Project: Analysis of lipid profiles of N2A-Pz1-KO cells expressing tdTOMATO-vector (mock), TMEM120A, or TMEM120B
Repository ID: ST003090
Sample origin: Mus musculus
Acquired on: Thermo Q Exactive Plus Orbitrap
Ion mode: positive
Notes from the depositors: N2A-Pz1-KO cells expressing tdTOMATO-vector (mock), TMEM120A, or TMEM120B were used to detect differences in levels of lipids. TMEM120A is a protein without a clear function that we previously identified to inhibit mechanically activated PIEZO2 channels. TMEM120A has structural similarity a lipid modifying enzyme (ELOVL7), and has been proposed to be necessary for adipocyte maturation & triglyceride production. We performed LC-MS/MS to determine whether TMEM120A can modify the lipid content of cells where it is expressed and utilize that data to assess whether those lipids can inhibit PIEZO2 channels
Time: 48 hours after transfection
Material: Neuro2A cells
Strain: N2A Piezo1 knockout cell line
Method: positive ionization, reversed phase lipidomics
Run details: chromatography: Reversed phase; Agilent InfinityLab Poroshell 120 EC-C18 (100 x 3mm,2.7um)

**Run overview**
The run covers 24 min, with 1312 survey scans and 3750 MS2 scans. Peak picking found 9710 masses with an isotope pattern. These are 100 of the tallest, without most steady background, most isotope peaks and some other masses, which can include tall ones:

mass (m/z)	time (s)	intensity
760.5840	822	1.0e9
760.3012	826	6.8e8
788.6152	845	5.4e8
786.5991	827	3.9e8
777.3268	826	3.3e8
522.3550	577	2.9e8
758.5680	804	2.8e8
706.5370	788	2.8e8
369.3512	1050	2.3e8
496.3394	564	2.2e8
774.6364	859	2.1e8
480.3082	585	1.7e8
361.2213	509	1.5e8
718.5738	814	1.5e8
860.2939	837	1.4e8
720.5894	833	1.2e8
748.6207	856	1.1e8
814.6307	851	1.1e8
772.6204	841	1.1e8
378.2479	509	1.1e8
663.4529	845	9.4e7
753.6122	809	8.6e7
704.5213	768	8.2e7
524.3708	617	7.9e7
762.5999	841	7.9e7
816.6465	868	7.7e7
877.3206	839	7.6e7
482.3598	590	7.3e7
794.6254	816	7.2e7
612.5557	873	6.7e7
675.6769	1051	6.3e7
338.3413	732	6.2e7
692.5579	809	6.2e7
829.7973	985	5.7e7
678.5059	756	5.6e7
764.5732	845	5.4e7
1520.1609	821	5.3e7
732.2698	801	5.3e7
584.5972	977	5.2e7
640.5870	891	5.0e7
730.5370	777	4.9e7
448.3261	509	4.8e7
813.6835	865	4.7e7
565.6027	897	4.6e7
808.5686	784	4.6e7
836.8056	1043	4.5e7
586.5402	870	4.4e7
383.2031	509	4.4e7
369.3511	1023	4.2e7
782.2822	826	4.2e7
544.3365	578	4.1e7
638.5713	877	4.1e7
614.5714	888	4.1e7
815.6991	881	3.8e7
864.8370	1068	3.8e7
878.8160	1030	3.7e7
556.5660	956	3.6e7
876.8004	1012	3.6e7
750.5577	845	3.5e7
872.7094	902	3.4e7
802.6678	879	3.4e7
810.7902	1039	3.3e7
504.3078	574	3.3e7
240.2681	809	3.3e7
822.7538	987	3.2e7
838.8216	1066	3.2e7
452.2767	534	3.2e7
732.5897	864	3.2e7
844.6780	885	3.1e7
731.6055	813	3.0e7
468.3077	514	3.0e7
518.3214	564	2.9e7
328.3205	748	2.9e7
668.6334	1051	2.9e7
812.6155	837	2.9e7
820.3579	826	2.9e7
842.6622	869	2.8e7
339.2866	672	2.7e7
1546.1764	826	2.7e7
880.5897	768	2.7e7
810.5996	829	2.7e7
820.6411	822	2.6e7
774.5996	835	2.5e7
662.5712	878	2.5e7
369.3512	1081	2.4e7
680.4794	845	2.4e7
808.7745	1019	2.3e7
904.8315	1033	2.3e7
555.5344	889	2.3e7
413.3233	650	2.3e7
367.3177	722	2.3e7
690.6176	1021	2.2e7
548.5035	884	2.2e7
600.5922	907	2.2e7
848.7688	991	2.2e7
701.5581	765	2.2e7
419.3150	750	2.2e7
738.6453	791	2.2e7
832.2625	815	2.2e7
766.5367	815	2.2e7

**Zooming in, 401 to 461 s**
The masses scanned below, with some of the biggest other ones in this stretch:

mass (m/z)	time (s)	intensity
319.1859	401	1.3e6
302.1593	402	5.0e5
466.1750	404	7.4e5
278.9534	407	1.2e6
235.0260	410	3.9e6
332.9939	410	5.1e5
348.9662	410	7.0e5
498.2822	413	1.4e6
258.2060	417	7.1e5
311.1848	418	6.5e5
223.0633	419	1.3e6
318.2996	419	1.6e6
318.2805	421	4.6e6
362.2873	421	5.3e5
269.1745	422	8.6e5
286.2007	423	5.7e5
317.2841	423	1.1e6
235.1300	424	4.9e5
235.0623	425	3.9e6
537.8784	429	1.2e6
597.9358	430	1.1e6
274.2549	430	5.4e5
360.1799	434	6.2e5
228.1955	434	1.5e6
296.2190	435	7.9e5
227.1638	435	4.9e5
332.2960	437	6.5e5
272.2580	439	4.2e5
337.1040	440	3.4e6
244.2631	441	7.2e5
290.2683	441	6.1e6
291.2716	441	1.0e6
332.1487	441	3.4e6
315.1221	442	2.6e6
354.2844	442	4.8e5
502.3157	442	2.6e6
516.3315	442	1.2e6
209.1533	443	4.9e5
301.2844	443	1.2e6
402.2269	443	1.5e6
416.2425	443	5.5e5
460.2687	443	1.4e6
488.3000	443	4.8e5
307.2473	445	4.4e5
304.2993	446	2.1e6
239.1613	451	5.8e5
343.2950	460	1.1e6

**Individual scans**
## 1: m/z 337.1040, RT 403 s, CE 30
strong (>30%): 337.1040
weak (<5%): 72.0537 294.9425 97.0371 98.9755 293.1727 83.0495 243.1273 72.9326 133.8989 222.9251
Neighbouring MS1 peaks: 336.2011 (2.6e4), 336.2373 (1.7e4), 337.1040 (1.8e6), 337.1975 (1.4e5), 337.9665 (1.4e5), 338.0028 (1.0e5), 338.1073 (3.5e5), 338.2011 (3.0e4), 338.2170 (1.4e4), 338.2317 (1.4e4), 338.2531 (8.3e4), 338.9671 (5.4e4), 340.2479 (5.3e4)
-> Composition C18H18NaO5+; not identified further. Another ion of the same compound would help confirm this.

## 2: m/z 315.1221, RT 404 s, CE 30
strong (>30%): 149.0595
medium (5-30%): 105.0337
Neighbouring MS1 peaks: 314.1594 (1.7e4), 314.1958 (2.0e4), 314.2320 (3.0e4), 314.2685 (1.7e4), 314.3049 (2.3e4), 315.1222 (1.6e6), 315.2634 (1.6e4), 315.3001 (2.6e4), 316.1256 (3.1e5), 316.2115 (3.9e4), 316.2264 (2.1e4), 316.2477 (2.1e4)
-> Elutes with scan 1, and the two masses fit one molecule, C18H18O5, as [M+Na]+ there and [M+H]+ here. Assigned ions: 149.0595 C9H9O2+, 105.0337 C7H5O+. Tentatively Diethylene glycol dibenzoate, O=C(OCCOCCOC(=O)c1ccccc1)c1ccccc1 (C18H18O5, [M+H]+). Likely class: Benzene and substituted derivatives.
Ranked candidates for C18H18O5 [M+H]+: Diethylene glycol dibenzoate, O=C(OCCOCCOC(=O)c1ccccc1)c1ccccc1: 0.60; none of these: 0.40

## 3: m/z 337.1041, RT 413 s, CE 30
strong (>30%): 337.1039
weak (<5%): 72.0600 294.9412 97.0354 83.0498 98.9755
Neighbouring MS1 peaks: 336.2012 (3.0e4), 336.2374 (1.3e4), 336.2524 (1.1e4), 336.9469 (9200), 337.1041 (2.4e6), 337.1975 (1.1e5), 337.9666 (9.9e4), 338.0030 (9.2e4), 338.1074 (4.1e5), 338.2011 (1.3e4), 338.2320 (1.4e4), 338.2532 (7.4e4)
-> Comes out with scan 2, and together they fit one molecule, C18H18O5, as [M+H]+ there and [M+Na]+ here. So this ion is probably C18H18NaO5+.

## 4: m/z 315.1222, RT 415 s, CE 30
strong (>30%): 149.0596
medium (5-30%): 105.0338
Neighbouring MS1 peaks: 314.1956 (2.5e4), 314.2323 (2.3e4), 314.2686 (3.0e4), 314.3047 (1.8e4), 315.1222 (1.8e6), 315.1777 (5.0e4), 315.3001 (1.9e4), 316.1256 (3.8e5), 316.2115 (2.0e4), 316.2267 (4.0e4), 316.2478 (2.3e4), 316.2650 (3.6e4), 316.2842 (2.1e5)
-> This mass peaks at the same time as that of scan 1, and the two masses fit one molecule, C18H18O5, as [M+Na]+ there and [M+H]+ here. Assigned ions: 149.0596 C9H9O2+, 105.0338 C7H5O+. Tentatively Diethylene glycol dibenzoate, O=C(OCCOCCOC(=O)c1ccccc1)c1ccccc1 (C18H18O5, [M+H]+). Likely class: Benzene and substituted derivatives.
Ranked candidates for C18H18O5 [M+H]+: Diethylene glycol dibenzoate, O=C(OCCOCCOC(=O)c1ccccc1)c1ccccc1: 0.60; none of these: 0.40

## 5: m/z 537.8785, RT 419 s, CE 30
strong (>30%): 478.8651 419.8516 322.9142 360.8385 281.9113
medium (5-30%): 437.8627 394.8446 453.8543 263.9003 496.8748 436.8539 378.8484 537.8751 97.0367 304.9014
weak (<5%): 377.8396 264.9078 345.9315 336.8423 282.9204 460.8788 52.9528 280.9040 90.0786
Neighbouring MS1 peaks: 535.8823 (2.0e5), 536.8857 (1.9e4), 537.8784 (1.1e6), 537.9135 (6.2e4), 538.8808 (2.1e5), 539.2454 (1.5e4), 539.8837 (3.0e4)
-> Likely inorganic or metal-containing ion.

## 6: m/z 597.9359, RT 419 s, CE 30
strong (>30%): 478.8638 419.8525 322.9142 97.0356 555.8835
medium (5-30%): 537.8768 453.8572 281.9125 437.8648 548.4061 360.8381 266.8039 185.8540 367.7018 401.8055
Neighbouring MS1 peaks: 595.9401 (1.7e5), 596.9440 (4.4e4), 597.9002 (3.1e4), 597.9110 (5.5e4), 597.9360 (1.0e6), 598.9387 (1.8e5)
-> Likely inorganic or metal-containing ion.

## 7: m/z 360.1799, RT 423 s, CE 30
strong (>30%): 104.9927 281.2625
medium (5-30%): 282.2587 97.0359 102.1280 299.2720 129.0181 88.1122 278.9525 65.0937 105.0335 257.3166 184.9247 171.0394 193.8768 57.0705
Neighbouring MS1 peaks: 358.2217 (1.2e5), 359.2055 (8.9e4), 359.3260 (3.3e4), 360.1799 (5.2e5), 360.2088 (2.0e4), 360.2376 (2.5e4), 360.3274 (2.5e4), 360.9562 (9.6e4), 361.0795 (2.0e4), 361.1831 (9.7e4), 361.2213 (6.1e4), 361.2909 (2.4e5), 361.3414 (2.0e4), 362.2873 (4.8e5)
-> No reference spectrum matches. No formula scored well. Fragments with one fitting formula: 105.0335 C7H5O+, 102.1280 C6H16N+, 88.1122 C5H14N+. Commonly read as 105.0335 (benzoyl), though other structures fit.

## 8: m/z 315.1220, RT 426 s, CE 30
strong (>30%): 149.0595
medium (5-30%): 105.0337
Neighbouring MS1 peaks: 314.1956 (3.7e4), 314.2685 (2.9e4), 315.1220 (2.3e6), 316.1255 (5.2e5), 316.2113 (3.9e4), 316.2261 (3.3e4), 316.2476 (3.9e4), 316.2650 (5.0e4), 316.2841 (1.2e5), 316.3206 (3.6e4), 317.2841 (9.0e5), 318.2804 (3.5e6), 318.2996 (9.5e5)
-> This mass peaks at the same time as that of scan 1, and together they fit one molecule, C18H18O5, as [M+Na]+ there and [M+H]+ here. Fragments: 149.0595 C9H9O2+, 105.0337 C7H5O+. Tentatively Diethylene glycol dibenzoate, O=C(OCCOCCOC(=O)c1ccccc1)c1ccccc1 (C18H18O5, [M+H]+). Likely class: Benzene and substituted derivatives.
Ranked candidates for C18H18O5 [M+H]+: Diethylene glycol dibenzoate, O=C(OCCOCCOC(=O)c1ccccc1)c1ccccc1: 0.60; none of these: 0.40

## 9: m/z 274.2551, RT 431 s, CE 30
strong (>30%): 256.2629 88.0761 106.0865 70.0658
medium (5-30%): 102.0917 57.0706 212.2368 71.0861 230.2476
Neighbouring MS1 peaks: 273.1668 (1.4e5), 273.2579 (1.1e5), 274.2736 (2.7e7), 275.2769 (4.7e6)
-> Ion formula probably C16H34NO2+. What was isolated is the M+2 isotope of that ion. The spectrum may be mixed.

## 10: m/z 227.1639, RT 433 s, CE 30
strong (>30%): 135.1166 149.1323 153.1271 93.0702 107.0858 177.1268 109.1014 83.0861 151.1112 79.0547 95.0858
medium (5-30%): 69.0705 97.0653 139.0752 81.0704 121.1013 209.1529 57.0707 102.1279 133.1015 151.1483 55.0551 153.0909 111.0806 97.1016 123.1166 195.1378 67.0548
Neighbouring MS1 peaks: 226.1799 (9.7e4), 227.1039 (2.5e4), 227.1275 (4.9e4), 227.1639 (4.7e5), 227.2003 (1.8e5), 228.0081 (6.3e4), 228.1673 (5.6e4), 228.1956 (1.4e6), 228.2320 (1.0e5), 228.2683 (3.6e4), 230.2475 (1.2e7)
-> C13H23O3+; most likely C13H22O3 as [M+H]+. No structure assigned.
Ranked candidates for C13H22O3 [M+H]+: Methyl dihydrojasmonate, CCCCCC1C(=O)CCC1CC(=O)OC: 0.44; none of these: 0.56

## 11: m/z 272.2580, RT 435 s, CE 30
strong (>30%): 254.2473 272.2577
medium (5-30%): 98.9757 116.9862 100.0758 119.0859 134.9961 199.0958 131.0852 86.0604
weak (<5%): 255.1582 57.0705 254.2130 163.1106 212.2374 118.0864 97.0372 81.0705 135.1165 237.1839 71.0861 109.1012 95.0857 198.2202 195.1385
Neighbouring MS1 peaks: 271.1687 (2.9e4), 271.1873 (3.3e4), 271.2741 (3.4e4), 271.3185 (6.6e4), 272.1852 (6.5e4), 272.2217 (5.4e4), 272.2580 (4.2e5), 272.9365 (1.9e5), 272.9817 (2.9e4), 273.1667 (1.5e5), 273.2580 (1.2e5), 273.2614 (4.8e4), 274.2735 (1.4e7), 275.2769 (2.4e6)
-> Fragments: 119.0859 C9H11+, 100.0758 C5H10NO+, 86.0604 C4H8NO+. C16H34NO2+; most likely C16H33NO2 as [M+H]+. No structure assigned.

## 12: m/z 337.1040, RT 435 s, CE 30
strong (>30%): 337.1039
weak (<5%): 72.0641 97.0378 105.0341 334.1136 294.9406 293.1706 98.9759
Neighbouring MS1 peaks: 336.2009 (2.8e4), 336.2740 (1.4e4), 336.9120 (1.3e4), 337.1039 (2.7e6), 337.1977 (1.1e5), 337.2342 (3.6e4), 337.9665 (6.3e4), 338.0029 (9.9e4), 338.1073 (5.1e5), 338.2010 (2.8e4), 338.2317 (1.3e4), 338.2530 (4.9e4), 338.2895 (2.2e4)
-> This mass peaks at the same time as that of scan 2, and together they fit one molecule, C18H18O5, as [M+H]+ there and [M+Na]+ here. So this ion is probably C18H18NaO5+.

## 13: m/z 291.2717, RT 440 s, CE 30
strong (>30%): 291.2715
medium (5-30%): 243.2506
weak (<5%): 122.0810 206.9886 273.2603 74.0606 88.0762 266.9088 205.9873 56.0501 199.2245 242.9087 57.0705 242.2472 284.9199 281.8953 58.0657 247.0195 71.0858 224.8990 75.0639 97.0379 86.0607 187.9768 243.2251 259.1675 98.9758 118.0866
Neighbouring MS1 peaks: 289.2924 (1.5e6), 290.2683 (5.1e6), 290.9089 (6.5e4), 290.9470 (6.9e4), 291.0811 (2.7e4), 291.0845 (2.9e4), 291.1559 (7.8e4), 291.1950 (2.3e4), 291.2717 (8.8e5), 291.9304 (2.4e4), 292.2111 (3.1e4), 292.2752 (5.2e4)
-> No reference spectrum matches. No formula scored well. Fragments with one fitting formula: 88.0762 C4H10NO+, 74.0606 C3H8NO+, 71.0858 C5H11+, 58.0657 C3H8N+.

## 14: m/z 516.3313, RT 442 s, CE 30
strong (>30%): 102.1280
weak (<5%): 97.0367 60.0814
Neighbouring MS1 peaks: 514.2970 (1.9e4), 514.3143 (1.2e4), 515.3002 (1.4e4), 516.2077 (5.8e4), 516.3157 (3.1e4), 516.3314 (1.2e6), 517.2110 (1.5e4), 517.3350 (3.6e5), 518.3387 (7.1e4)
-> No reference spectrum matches. Tentative formulas, best first: C30H46NO6+, score 0.88. Fragments with one fitting formula: 102.1280 C6H16N+.

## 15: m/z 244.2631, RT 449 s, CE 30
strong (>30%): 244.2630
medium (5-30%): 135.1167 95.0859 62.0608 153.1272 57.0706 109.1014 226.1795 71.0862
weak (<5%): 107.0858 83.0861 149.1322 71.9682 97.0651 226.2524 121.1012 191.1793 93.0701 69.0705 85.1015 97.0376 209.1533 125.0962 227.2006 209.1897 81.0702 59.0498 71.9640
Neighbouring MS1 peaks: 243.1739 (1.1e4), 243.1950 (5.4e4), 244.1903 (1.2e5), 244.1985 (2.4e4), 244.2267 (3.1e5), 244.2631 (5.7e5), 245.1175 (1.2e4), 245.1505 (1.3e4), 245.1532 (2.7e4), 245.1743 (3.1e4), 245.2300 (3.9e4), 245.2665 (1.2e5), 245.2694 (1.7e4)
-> Fragments: 109.1014 C8H13+, 95.0859 C7H11+, 62.0608 C2H8NO+, 57.0706 C4H9+. C15H34NO+; most likely C15H33NO as [M+H]+. No structure assigned.

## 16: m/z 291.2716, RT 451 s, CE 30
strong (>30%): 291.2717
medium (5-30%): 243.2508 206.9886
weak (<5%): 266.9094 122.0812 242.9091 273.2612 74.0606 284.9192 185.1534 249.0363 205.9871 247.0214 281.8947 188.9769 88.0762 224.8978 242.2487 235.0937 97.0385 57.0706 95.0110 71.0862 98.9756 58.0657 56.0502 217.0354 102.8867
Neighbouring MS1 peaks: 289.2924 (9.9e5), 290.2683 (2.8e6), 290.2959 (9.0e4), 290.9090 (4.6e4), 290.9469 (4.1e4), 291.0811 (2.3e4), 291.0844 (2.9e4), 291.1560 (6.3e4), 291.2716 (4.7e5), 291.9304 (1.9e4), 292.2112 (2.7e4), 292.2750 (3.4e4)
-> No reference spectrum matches. No formula scored well. Losses from the precursor: H2O to 273.2612. Fragments with one fitting formula: 88.0762 C4H10NO+, 74.0606 C3H8NO+, 58.0657 C3H8N+.

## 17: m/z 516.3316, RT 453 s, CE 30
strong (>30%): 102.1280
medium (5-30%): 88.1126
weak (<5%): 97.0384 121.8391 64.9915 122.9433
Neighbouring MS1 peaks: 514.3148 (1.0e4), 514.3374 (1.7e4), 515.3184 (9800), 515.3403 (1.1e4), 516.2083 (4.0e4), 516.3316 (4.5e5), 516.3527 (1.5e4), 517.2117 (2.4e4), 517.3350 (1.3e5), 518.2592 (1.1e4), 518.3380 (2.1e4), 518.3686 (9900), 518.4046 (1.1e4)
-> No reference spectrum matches. Tentative formulas, best first: C30H46NO6+, score 0.65. Under C30H46NO6+: assigned product ions: 102.1280 C6H16N+, 88.1126 C5H14N+.

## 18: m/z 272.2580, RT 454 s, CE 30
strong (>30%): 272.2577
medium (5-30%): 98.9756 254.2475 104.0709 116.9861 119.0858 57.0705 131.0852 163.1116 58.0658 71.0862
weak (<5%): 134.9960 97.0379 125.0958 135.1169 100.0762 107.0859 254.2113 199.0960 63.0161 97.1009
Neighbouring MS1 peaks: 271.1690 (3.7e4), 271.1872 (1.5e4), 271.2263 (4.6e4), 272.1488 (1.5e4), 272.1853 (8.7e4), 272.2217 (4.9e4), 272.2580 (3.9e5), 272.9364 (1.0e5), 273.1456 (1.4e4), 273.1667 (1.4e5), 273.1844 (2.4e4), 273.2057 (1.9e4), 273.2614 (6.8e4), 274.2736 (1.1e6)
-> Composition C16H34NO2+; not identified further.
Ranked candidates for C16H33NO2 [M+H]+: 2-(Dodecyldimethylammonio)acetate, CCCCCCCCCCCC[N+](C)(C)CC(=O)[O-]: 0.25; none of these: 0.75

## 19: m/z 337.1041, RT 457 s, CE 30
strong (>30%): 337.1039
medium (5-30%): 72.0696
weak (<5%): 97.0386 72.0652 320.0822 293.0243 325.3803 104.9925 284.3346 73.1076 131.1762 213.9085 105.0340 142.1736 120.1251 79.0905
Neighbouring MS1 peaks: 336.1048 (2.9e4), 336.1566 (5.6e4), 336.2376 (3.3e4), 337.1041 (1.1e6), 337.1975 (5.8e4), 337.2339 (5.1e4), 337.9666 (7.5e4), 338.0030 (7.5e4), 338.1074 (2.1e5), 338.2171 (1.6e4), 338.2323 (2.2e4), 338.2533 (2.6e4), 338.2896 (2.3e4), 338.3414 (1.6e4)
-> This mass peaks at the same time as that of scan 2, and the two masses fit one molecule, C18H18O5, as [M+H]+ there and [M+Na]+ here. That would make the ion C18H18NaO5+.

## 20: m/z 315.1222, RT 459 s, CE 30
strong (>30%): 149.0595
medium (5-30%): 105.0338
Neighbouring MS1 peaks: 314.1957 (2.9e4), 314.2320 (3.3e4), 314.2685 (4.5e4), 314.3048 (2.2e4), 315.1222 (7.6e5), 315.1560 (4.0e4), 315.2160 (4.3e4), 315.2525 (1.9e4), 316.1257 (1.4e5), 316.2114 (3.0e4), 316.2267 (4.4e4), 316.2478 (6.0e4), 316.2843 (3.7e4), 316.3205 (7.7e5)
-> This mass peaks at the same time as that of scan 1, and the two masses fit one molecule, C18H18O5, as [M+Na]+ there and [M+H]+ here. Fragment formulas: 149.0595 C9H9O2+, 105.0338 C7H5O+. Likely Diethylene glycol dibenzoate, O=C(OCCOCCOC(=O)c1ccccc1)c1ccccc1 or a close isomer (C18H18O5, [M+H]+).
Ranked candidates for C18H18O5 [M+H]+: Diethylene glycol dibenzoate, O=C(OCCOCCOC(=O)c1ccccc1)c1ccccc1: 0.37; none of these: 0.63

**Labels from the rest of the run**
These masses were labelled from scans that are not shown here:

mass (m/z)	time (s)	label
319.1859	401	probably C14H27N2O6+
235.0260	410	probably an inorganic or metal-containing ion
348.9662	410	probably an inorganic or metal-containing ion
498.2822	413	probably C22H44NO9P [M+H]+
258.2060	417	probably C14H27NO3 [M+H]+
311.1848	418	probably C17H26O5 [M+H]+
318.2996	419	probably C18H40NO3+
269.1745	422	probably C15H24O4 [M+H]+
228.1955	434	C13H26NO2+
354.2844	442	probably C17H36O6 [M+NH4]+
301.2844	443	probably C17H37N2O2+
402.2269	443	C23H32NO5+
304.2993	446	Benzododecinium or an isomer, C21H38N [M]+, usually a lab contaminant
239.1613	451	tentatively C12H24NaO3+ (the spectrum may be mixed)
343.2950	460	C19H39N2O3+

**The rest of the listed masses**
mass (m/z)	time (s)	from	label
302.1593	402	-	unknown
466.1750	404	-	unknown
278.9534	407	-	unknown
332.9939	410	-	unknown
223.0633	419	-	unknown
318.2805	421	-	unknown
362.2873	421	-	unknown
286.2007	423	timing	probably [M+NH4]+ of the molecule that gives 269.1745 (C15H24O4)
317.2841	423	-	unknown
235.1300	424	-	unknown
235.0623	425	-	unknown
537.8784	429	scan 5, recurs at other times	probably an inorganic or metal-containing ion (perhaps background, or a peak's tail)
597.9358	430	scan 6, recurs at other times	probably an inorganic or metal-containing ion (perhaps background, or a peak's tail)
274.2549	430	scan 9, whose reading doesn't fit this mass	unknown
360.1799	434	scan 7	unknown
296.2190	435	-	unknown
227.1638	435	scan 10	probably C13H22O3 [M+H]+
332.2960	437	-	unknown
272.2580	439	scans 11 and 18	probably C16H33NO2 [M+H]+
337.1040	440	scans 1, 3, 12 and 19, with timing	probably [M+Na]+ of the molecule that gives 315.1221 (likely Diethylene glycol dibenzoate or an isomer), usually a lab contaminant
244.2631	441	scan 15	probably C15H33NO [M+H]+
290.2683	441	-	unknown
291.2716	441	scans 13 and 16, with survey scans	probably an isotope peak of 290.2683
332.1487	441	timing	probably [M+NH4]+ of the molecule that gives 315.1221 (likely Diethylene glycol dibenzoate or an isomer), usually a lab contaminant
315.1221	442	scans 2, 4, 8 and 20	likely Diethylene glycol dibenzoate or an isomer, C18H18O5 [M+H]+, usually a lab contaminant
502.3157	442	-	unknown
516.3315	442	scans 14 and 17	unknown
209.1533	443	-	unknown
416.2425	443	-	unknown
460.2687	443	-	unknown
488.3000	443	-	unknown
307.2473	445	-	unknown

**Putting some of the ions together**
- At 422 s, 2 masses probably come from one molecule, C15H24O4: 269.1745 [M+H]+ and 286.2007 [M+NH4]+.
- At 442 s, 3 masses probably come from one molecule, likely Diethylene glycol dibenzoate or an isomer (C18H18O5), usually a lab contaminant: 315.1221 [M+H]+, 337.1040 [M+Na]+ and 332.1487 [M+NH4]+.